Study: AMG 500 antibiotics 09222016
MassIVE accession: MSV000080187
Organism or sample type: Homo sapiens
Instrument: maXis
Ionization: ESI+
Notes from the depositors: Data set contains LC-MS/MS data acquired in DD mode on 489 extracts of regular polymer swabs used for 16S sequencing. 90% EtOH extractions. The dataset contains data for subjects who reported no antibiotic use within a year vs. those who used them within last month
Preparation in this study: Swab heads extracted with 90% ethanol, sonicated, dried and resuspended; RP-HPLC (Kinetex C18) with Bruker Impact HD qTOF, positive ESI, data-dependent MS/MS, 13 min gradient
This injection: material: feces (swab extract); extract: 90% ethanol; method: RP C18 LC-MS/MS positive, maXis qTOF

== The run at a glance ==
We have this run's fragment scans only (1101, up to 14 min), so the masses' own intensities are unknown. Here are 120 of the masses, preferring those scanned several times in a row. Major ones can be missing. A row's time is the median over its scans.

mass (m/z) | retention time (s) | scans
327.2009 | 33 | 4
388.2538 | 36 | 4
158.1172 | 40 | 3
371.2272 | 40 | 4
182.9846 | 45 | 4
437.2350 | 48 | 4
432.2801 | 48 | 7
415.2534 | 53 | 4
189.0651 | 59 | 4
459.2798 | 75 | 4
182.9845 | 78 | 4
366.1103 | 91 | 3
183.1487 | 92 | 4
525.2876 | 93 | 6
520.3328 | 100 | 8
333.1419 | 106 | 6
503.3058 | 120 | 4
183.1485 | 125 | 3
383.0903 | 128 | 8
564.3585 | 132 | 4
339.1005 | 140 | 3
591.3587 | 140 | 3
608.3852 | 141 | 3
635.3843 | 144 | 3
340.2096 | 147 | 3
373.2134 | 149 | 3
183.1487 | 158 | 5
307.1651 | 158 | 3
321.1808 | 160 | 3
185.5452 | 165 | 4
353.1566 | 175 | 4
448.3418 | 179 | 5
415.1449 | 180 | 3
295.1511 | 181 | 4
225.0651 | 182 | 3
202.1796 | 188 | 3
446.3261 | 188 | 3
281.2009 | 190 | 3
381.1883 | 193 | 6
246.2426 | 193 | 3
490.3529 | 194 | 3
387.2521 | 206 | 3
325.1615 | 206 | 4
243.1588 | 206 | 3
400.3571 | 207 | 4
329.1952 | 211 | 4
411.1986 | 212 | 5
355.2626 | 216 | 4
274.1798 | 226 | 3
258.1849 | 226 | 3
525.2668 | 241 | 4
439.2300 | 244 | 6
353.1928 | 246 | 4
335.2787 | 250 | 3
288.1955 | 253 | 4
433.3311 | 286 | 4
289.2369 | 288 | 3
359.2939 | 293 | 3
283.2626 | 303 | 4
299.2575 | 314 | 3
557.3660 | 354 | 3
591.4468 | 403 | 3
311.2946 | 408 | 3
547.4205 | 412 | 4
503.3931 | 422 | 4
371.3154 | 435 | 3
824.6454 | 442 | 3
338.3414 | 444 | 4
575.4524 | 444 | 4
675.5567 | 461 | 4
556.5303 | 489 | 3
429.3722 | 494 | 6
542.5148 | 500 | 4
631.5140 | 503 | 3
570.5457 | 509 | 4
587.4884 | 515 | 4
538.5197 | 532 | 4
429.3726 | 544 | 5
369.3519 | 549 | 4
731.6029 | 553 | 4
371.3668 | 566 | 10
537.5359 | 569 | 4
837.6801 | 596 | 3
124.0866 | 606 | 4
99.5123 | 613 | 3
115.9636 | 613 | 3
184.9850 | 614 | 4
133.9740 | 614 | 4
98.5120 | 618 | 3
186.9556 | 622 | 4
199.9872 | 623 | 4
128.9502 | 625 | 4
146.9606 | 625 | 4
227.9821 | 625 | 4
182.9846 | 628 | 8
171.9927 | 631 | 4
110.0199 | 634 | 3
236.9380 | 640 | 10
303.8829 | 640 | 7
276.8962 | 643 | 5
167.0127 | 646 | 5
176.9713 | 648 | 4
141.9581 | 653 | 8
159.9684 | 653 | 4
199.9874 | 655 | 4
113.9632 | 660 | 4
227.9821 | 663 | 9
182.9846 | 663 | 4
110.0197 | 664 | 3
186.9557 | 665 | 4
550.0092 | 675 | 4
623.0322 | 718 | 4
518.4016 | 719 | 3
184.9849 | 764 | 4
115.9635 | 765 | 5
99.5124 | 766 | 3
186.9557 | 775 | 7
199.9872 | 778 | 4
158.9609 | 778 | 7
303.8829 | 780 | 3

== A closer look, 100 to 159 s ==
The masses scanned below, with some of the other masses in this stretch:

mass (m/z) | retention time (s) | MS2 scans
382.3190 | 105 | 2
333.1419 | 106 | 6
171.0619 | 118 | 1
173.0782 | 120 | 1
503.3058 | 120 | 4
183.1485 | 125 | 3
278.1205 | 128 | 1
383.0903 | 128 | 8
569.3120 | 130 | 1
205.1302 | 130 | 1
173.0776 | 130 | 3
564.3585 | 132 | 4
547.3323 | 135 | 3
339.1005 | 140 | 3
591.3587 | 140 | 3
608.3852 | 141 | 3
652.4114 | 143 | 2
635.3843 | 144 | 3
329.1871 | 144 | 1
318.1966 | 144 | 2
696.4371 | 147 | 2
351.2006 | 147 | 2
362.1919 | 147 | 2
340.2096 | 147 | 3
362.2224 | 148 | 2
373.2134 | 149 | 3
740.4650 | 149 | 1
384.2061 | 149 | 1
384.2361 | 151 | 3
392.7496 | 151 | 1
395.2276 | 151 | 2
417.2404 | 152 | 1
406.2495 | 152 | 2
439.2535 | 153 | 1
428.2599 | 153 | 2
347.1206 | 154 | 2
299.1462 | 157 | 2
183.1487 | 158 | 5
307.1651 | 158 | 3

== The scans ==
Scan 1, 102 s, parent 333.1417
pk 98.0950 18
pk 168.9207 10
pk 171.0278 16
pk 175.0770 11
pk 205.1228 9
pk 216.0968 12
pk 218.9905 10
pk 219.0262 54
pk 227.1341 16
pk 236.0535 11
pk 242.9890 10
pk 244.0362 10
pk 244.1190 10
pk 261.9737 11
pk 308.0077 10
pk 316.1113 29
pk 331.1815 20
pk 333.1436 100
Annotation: Low-mass fragments fit 98.0950 C6H12N+.

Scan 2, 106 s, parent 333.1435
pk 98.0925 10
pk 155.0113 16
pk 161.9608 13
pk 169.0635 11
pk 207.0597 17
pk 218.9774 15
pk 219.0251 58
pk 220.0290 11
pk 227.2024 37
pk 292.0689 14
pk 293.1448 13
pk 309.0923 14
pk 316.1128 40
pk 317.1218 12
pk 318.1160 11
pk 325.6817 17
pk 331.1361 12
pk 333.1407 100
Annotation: [M+H]+ of C15H19F3N2O3; best candidate, uncertain: Flecainide meta-O-dealkylated, O=C(NCC1CCCCN1)c1cc(O)ccc1OCC(F)(F)F.

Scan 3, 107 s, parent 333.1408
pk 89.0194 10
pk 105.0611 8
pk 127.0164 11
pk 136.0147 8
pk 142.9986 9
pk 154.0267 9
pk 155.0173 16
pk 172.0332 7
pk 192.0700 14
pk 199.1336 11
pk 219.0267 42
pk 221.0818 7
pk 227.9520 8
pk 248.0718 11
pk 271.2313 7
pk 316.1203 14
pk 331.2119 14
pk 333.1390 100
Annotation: Tentatively Flecainide meta-O-dealkylated, O=C(NCC1CCCCN1)c1cc(O)ccc1OCC(F)(F)F or a related isomer (C15H19F3N2O3, [M+H]+). This scan alone may not settle the call.
Peak assignments: 89.0194 = C4H3F2+ | 136.0147 = C7H4O3+• | 199.1336 = C14H17N+• | 219.0267 = C9H6F3O3+ (loss of C6H14N2) | 333.1390 = C15H20F3N2O3+ precursor
Candidates for C15H19F3N2O3 [M+H]+, with the chance of each: Flecainide meta-O-dealkylated, O=C(NCC1CCCCN1)c1cc(O)ccc1OCC(F)(F)F: 0.32 | other: 0.68

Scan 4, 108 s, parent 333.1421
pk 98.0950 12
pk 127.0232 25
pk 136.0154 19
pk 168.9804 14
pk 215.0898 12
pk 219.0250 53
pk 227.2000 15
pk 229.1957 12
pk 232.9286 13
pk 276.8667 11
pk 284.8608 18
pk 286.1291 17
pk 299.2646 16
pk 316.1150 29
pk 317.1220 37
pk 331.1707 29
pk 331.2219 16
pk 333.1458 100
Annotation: Losses from the precursor: NH3 to 316.1150. Low-mass fragments fit 98.0950 C6H12N+.

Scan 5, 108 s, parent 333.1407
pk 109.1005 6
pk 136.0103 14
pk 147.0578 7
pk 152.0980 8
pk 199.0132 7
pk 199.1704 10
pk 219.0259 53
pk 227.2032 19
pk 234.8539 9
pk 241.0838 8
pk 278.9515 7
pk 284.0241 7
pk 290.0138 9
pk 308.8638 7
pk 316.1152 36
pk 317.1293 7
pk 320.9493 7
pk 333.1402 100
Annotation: [M+H]+ of C15H19F3N2O3; best candidate, uncertain: Flecainide meta-O-dealkylated, O=C(NCC1CCCCN1)c1cc(O)ccc1OCC(F)(F)F. This scan alone may not settle the call.
Peak assignments: 109.1005 = C8H13+ | 152.0980 = C10H13F+• | 219.0259 = C9H6F3O3+ (loss of C6H14N2) | 241.0838 = C13H12F3O+ (loss of C2H8N2O2) | 316.1152 = C15H17F3NO3+ (loss of NH3) | 333.1402 = C15H20F3N2O3+ precursor
Candidates for C15H19F3N2O3 [M+H]+, with the chance of each: Flecainide meta-O-dealkylated, O=C(NCC1CCCCN1)c1cc(O)ccc1OCC(F)(F)F: 0.63 | other: 0.37

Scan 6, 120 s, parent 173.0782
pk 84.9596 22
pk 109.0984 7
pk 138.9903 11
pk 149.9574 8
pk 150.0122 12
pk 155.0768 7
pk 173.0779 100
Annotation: Reads as inorganic or metal-containing ion. This scan alone may not settle the call.

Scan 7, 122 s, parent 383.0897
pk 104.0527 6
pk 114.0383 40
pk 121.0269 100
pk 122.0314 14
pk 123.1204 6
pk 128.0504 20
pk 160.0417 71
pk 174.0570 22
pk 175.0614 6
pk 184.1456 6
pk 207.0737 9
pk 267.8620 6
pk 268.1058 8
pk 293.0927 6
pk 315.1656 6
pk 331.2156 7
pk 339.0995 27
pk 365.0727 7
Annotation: Likely formula C16H18N2O7S ([M+H]+, ion C16H19N2O7S+). Class: Carboxylic acids and derivatives.
Peak assignments: 104.0527 = C4H10NS+ | 121.0269 = C7H5O2+ | 160.0417 = C6H10NO2S+ | 174.0570 = C7H12NO2S+ | 293.0927 = C14H17N2O3S+ (loss of C2H2O4) | 339.0995 = C15H19N2O5S+ (loss of CO2)
Candidates for C16H18N2O7S [M+H]+, with the chance of each: CC1(C)SC(C(NC(=O)C(=O)c2ccc(O)cc2)C(=O)O)NC1C(=O)O (in silico): 0.22 | other: 0.78

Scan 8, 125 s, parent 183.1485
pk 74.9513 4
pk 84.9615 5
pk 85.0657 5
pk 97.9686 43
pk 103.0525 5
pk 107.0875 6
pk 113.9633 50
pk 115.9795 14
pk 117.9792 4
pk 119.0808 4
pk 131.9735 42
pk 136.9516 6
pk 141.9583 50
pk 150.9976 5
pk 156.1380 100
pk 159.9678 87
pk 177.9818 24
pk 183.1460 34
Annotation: Likely formula C10H18N2O ([M+H]+, ion C10H19N2O+). Some main peaks are unassigned, so the spectrum may be mixed.

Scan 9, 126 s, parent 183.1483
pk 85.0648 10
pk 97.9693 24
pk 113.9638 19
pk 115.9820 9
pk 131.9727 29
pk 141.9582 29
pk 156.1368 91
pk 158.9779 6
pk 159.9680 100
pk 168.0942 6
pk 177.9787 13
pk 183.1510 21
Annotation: Likely formula C10H18N2O ([M+H]+, ion C10H19N2O+). Some main peaks are unassigned, so the spectrum may be mixed.

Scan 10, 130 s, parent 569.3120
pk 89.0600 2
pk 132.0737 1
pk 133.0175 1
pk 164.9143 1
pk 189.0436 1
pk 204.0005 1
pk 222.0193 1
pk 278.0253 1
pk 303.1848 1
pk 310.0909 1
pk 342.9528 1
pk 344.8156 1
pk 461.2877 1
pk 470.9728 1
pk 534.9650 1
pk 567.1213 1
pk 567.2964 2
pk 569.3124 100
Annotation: The ion is C24H50NaO13+. Another ion of the same compound would help confirm this.

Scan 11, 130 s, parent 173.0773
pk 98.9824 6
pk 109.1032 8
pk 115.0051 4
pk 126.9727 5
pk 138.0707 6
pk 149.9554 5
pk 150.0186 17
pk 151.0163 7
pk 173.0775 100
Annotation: Best ion formula, uncertain: C6H14NaO4+. Another ion of the same compound would help confirm this.

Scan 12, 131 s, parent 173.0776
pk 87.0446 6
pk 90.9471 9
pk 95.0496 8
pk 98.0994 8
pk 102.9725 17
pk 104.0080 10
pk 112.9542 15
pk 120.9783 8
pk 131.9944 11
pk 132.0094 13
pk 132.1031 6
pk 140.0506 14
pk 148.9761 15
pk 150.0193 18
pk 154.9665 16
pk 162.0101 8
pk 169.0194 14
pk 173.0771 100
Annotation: Best ion formula, uncertain: C6H14NaO4+. Another ion of the same compound would help confirm this. Some main peaks are unassigned, so the spectrum may be mixed.

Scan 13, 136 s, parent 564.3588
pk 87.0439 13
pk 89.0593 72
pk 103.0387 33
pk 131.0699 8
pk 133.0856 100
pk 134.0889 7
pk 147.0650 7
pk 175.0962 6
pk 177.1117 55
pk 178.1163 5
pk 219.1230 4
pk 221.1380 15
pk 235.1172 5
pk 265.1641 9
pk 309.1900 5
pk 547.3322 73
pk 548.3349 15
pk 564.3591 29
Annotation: Tentative: dodecaethylene glycol (C24H50O13, [M+NH4]+), OCCOCCOCCOCCOCCOCCOCCOCCOCCOCCOCCOCCO, or a close isomer. Compound class: Organooxygen compounds.
Peak assignments: 87.0439 = C4H7O2+ | 89.0593 = C4H9O2+ | 131.0699 = C6H11O3+ | 133.0856 = C6H13O3+ | 175.0962 = C8H15O4+ | 177.1117 = C8H17O4+ | 221.1380 = C10H21O5+ | 265.1641 = C12H25O6+ | 309.1900 = C14H29O7+ | 547.3322 = C24H51O13+ (loss of NH3) | 564.3591 = C24H54NO13+ precursor

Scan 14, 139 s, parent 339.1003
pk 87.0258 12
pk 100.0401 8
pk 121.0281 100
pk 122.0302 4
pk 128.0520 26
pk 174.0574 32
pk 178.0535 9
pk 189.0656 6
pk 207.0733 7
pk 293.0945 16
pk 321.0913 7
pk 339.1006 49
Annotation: Likely formula C15H18N2O5S ([M+H]+, ion C15H19N2O5S+).
Peak assignments: 87.0258 = C4H7S+ | 121.0281 = C7H5O2+ | 128.0520 = C6H10NS+ | 174.0574 = C7H12NO2S+ (loss of C8H7NO3) | 178.0535 = C6H12NO3S+ (loss of C9H7NO2) | 189.0656 = C10H9N2O2+ (loss of C5H10O3S) | 293.0945 = C14H17N2O3S+ (loss of CH2O2) | 321.0913 = C15H17N2O4S+ (loss of H2O) | 339.1006 = C15H19N2O5S+ precursor
Candidates for C15H18N2O5S [M+H]+, with the chance of each: CC1(C)SC(CNC(=O)C(=O)c2ccc(O)cc2)NC1C(=O)O (in silico): 0.12 | CC1(C)SC(C(C=O)NC(=O)c2ccccc2O)NC1C(=O)O (in silico): 0.04 | other: 0.84

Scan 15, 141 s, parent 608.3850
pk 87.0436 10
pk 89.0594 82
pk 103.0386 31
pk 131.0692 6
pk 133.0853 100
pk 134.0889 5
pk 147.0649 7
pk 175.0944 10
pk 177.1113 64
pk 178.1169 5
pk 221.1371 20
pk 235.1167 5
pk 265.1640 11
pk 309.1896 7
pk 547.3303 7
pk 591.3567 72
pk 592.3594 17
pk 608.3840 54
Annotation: Level 3: C26H54O14 | [M+NH4]+ | HO-PEG13-OH or isomer | OCCOCCOCCOCCOCCOCCOCCOCCOCCOCCOCCOCCOCCO.
Peak assignments: 87.0436 = C4H7O2+ | 89.0594 = C4H9O2+ | 133.0853 = C6H13O3+ | 177.1113 = C8H17O4+ | 221.1371 = C10H21O5+ | 265.1640 = C12H25O6+ | 608.3840 = C26H58NO14+ precursor

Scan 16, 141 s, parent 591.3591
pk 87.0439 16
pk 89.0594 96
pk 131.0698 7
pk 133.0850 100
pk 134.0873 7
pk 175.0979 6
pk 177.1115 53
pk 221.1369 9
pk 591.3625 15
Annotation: Comes out with scan 15, and together they fit one molecule, C26H54O14, as [M+NH4]+ there and [M+H]+ here. C26H54O14, seen as [M+H]+. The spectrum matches HO-PEG13-OH, OCCOCCOCCOCCOCCOCCOCCOCCOCCOCCOCCOCCOCCO (MSI level 2).
Peak assignments: 87.0439 = C4H7O2+ | 89.0594 = C4H9O2+ | 131.0698 = C6H11O3+ | 133.0850 = C6H13O3+ | 177.1115 = C8H17O4+ | 221.1369 = C10H21O5+ | 591.3625 = C26H55O14+ precursor

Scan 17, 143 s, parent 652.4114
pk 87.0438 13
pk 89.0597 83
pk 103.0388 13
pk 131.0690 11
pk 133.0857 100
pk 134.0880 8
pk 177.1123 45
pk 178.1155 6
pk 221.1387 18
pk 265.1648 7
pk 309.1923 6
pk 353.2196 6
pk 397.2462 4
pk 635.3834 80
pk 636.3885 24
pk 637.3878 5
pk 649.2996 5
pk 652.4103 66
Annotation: [M+NH4]+ of C28H58O15. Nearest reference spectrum HO-PEG14-OH, OCCOCCOCCOCCOCCOCCOCCOCCOCCOCCOCCOCCOCCOCCO; the fit is partial, so an isomer is as likely.
Peak assignments: 87.0438 = C4H7O2+ | 89.0597 = C4H9O2+ | 131.0690 = C6H11O3+ | 133.0857 = C6H13O3+ | 177.1123 = C8H17O4+ | 221.1387 = C10H21O5+ | 652.4103 = C28H62NO15+ precursor

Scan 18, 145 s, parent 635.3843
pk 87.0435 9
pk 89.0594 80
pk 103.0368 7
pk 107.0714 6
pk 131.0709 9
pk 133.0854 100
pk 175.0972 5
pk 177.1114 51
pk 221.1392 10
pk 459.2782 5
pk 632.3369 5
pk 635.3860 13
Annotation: Comes out with scan 17, and together they fit one molecule, C28H58O15, as [M+NH4]+ there and [M+H]+ here. Likely HO-PEG14-OH, OCCOCCOCCOCCOCCOCCOCCOCCOCCOCCOCCOCCOCCOCCO (C28H58O15, [M+H]+). Class: Organooxygen compounds.
Peak assignments: 87.0435 = C4H7O2+ | 89.0594 = C4H9O2+ | 133.0854 = C6H13O3+ | 177.1114 = C8H17O4+ | 459.2782 = C20H43O11+ (loss of C8H16O4) | 635.3860 = C28H59O15+ precursor
Candidates for C28H58O15 [M+H]+, with the chance of each: HO-PEG14-OH, OCCOCCOCCOCCOCCOCCOCCOCCOCCOCCOCCOCCOCCOCCO: 0.79 | other: 0.21

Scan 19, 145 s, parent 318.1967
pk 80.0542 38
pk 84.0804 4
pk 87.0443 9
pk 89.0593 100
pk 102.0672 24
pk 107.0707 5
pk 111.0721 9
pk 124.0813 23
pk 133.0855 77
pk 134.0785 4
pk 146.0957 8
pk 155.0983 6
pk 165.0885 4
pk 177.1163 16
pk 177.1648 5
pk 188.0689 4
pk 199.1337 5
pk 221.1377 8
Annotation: Low-mass fragments fit 146.0957 C10H12N+, 89.0593 C4H9O2+, 87.0443 C4H7O2+.

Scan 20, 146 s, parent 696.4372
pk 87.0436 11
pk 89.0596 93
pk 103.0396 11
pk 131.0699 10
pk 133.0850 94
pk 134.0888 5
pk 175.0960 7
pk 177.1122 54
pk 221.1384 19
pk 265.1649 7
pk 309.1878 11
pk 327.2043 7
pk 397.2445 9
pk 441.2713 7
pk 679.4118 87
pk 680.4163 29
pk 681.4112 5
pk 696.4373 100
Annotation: Likely HO-PEG15-OH, OCCOCCOCCOCCOCCOCCOCCOCCOCCOCCOCCOCCOCCOCCOCCO (C30H62O16, [M+NH4]+). Class: Organooxygen compounds.
Peak assignments: 87.0436 = C4H7O2+ | 89.0596 = C4H9O2+ | 103.0396 = C4H7O3+ | 131.0699 = C6H11O3+ | 133.0850 = C6H13O3+ | 175.0960 = C8H15O4+ | 177.1122 = C8H17O4+ | 221.1384 = C10H21O5+ | 265.1649 = C12H25O6+ | 309.1878 = C14H29O7+ | 679.4118 = C30H63O16+ (loss of NH3) | 696.4373 = C30H66NO16+ precursor
Candidates for C30H62O16 [M+NH4]+, with the chance of each: HO-PEG15-OH, OCCOCCOCCOCCOCCOCCOCCOCCOCCOCCOCCOCCOCCOCCOCCO: 0.75 | other: 0.25

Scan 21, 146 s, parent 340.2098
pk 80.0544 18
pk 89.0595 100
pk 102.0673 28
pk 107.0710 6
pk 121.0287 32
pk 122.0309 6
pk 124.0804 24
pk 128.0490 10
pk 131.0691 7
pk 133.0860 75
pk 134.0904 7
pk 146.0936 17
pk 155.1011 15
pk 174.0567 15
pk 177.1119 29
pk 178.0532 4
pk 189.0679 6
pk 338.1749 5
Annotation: Low-mass fragments fit 133.0860 C6H13O3+, 128.0490 C9H6N+, 89.0595 C4H9O2+. Formula candidates: C18H30NO5+, score 0.15.

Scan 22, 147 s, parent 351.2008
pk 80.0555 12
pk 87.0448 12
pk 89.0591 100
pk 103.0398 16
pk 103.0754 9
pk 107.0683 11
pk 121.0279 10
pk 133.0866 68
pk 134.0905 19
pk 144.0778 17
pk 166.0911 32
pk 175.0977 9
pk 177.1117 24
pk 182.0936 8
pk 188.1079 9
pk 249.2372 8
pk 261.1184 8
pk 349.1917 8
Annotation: Best ion formula, uncertain: C16H31O8+. This scan alone may not settle the call.

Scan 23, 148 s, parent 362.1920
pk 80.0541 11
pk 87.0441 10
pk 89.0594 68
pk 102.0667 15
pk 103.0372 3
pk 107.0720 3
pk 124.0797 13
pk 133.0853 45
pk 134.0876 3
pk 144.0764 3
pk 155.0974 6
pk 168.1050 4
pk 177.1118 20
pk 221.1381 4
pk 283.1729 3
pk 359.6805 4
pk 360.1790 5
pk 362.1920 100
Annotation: Low-mass fragments fit 89.0594 C4H9O2+, 87.0441 C4H7O2+. Formula candidates: C15H28N3O7+, score 0.12.

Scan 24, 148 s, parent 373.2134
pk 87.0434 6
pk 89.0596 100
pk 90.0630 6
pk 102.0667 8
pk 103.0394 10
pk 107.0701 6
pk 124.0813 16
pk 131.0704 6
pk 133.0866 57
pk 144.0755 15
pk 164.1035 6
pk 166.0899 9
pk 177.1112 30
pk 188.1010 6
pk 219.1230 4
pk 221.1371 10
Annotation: Reads as magnesium adduct ion (MgC17H35NO4S+).

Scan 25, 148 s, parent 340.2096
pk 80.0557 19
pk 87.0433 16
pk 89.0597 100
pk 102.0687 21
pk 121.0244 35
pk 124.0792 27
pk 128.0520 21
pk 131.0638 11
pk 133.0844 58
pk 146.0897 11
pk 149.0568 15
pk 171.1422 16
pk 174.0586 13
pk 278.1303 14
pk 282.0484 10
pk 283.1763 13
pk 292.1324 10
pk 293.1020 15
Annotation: Low-mass fragments fit 89.0597 C4H9O2+, 87.0433 C4H7O2+.

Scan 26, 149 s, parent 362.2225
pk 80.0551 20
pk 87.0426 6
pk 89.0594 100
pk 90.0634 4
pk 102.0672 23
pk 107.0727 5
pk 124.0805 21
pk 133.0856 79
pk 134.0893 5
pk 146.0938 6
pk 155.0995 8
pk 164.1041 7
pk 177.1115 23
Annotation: Low-mass fragments fit 89.0594 C4H9O2+, 87.0426 C4H7O2+.

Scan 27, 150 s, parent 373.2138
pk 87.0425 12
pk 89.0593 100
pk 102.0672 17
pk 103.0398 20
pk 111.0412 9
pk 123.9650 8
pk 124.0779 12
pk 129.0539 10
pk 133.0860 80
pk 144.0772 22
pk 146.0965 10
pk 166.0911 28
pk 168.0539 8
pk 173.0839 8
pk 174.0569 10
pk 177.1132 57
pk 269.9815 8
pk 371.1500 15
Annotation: Low-mass fragments fit 146.0965 C10H12N+, 133.0860 C6H13O3+, 89.0593 C4H9O2+.

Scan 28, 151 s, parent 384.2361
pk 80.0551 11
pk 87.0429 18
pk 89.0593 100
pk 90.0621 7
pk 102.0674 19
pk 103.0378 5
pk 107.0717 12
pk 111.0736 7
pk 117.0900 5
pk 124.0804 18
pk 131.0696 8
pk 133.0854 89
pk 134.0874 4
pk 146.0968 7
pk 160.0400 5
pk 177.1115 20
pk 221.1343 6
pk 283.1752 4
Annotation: Likely formula C20H33NO6 ([M+H]+, ion C20H34NO6+). This scan alone may not settle the call.
Peak assignments: 87.0429 = C4H7O2+ | 89.0593 = C4H9O2+ | 103.0378 = C4H7O3+ | 107.0717 = C7H9N+• | 117.0900 = C6H13O2+ | 131.0696 = C6H11O3+ | 133.0854 = C6H13O3+ | 146.0968 = C10H12N+ | 177.1115 = C8H17O4+

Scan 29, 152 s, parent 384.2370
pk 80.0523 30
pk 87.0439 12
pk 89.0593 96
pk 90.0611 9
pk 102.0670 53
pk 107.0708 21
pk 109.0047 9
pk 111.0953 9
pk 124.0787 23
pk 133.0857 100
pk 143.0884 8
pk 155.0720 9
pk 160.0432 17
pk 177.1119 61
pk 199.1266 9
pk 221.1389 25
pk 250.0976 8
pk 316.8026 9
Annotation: Best ion formula, uncertain: C20H34NO6+.
Peak assignments: 87.0439 = C4H7O2+ | 89.0593 = C4H9O2+ | 107.0708 = C4H11O3+ | 133.0857 = C6H13O3+ | 177.1119 = C8H17O4+ | 221.1389 = C10H21O5+ (loss of C10H13NO)

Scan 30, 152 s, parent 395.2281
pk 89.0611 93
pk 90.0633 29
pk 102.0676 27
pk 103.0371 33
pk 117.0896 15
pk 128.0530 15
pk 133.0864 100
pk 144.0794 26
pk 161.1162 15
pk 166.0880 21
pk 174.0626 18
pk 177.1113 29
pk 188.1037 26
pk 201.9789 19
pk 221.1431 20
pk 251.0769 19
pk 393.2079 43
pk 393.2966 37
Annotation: Best ion formula, uncertain: C18H35O9+. This scan alone may not settle the call.

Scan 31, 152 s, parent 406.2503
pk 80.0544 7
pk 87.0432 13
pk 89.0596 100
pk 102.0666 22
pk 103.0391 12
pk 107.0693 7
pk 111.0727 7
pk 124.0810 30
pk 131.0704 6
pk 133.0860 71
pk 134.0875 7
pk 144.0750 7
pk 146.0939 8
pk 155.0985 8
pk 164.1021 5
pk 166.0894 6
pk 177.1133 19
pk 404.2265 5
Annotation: Low-mass fragments fit 133.0860 C6H13O3+, 131.0704 C6H11O3+, 107.0693 C4H11O3+, 103.0391 C4H7O3+, 89.0596 C4H9O2+, 87.0432 C4H7O2+.

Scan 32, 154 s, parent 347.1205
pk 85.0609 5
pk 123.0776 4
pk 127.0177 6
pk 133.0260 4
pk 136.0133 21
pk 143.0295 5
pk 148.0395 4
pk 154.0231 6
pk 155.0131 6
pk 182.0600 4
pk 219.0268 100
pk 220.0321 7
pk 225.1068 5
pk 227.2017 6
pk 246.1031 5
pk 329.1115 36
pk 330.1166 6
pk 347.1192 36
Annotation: Likely meta-O-Dealkylated flecainide lactam, O=C1CCCC(CNC(=O)c2cc(O)ccc2OCC(F)(F)F)N1 (C15H17F3N2O4, [M+H]+).
Peak assignments: 133.0260 = C6H4F3+ | 219.0268 = C9H6F3O3+ (loss of C6H12N2O) | 225.1068 = C13H15F2O+ (loss of C2H3FN2O3) | 329.1115 = C15H16F3N2O3+ (loss of H2O) | 347.1192 = C15H18F3N2O4+ precursor
Candidates for C15H17F3N2O4 [M+H]+, with the chance of each: meta-O-Dealkylated flecainide lactam, O=C1CCCC(CNC(=O)c2cc(O)ccc2OCC(F)(F)F)N1: 0.71 | other: 0.29

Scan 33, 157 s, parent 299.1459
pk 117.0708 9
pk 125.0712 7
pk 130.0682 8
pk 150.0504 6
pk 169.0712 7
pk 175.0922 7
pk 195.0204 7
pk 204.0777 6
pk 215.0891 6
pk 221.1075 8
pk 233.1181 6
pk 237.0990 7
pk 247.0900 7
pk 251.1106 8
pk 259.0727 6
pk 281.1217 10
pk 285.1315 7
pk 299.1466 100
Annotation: No confident match or formula.

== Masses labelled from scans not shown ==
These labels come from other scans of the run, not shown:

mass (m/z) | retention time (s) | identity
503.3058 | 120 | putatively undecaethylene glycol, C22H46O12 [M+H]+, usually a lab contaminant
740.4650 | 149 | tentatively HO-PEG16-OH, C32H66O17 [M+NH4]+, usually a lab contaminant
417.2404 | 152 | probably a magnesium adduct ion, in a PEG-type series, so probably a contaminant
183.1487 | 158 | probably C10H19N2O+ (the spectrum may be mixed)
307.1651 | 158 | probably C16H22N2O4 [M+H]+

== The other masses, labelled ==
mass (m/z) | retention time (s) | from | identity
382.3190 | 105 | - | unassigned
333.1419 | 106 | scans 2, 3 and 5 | tentatively Flecainide meta-O-dealkylated, C15H19F3N2O3 [M+H]+
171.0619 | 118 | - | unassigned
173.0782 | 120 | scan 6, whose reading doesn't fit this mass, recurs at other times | unassigned (perhaps background, or a peak's tail)
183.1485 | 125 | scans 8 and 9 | probably C10H18N2O [M+H]+ (the spectrum may be mixed)
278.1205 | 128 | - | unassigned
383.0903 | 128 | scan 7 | probably C16H18N2O7S [M+H]+
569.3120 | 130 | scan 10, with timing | probably [M+Na]+ of the molecule that gives 564.3585 (tentatively dodecaethylene glycol or an isomer), usually a lab contaminant
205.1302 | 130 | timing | probably [M+Na]+ of the molecule that gives 183.1485 (C10H18N2O)
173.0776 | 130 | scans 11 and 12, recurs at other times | tentatively C6H14NaO4+ (perhaps background, or a peak's tail)
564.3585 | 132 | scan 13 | tentatively dodecaethylene glycol or an isomer, C24H50O13 [M+NH4]+, usually a lab contaminant
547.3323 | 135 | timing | probably [M+H]+ of the molecule that gives 564.3585 (tentatively dodecaethylene glycol or an isomer), usually a lab contaminant
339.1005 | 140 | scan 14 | probably C15H18N2O5S [M+H]+
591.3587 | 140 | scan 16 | putatively HO-PEG13-OH, C26H54O14 [M+H]+, usually a lab contaminant
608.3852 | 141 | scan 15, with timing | probably [M+NH4]+ of the molecule that gives 591.3587 (putatively HO-PEG13-OH), usually a lab contaminant
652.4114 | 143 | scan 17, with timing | probably [M+NH4]+ of the molecule that gives 635.3843 (likely HO-PEG14-OH), usually a lab contaminant
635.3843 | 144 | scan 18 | likely HO-PEG14-OH, C28H58O15 [M+H]+, usually a lab contaminant
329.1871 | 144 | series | probably an ethoxylated polymer, one of a series with steps of C2H4O
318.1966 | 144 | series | probably an ethoxylated polymer, one of a series with steps of C2H4O
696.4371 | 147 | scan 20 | likely HO-PEG15-OH, C30H62O16 [M+NH4]+, usually a lab contaminant
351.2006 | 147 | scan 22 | tentatively C16H31O8+, in a PEG-type series, so probably a contaminant
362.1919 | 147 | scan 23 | unassigned
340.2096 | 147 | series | probably an ethoxylated polymer, one of a series with steps of C2H4O
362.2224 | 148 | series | probably an ethoxylated polymer, one of a series with steps of C2H4O
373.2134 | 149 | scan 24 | probably a magnesium adduct ion, in a PEG-type series, so probably a contaminant
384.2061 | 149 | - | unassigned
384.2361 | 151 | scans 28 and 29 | probably C20H33NO6 [M+H]+, in a PEG-type series, so probably a contaminant
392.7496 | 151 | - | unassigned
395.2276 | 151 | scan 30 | tentatively C18H35O9+, in a PEG-type series, so probably a contaminant
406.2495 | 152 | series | probably an ethoxylated polymer, one of a series with steps of C2H4O
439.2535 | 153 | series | probably an ethoxylated polymer, one of a series with steps of C2H4O
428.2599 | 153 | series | probably an ethoxylated polymer, one of a series with steps of C2H4O
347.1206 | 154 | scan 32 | likely meta-O-Dealkylated flecainide lactam, C15H17F3N2O4 [M+H]+
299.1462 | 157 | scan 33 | unassigned

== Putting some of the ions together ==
- At 125 s, 2 masses probably come from one molecule, C10H18N2O: 183.1485 [M+H]+ and 205.1302 [M+Na]+.
- At 132 s, 3 masses probably come from one molecule, tentatively dodecaethylene glycol or an isomer (C24H50O13), usually a lab contaminant: 564.3585 [M+NH4]+, 547.3323 [M+H]+ and 569.3120 [M+Na]+.
- At 140 s, 2 masses probably come from one molecule, putatively HO-PEG13-OH (C26H54O14), usually a lab contaminant: 591.3587 [M+H]+ and 608.3852 [M+NH4]+.
- At 144 s, 2 masses probably come from one molecule, likely HO-PEG14-OH (C28H58O15), usually a lab contaminant: 635.3843 [M+H]+ and 652.4114 [M+NH4]+.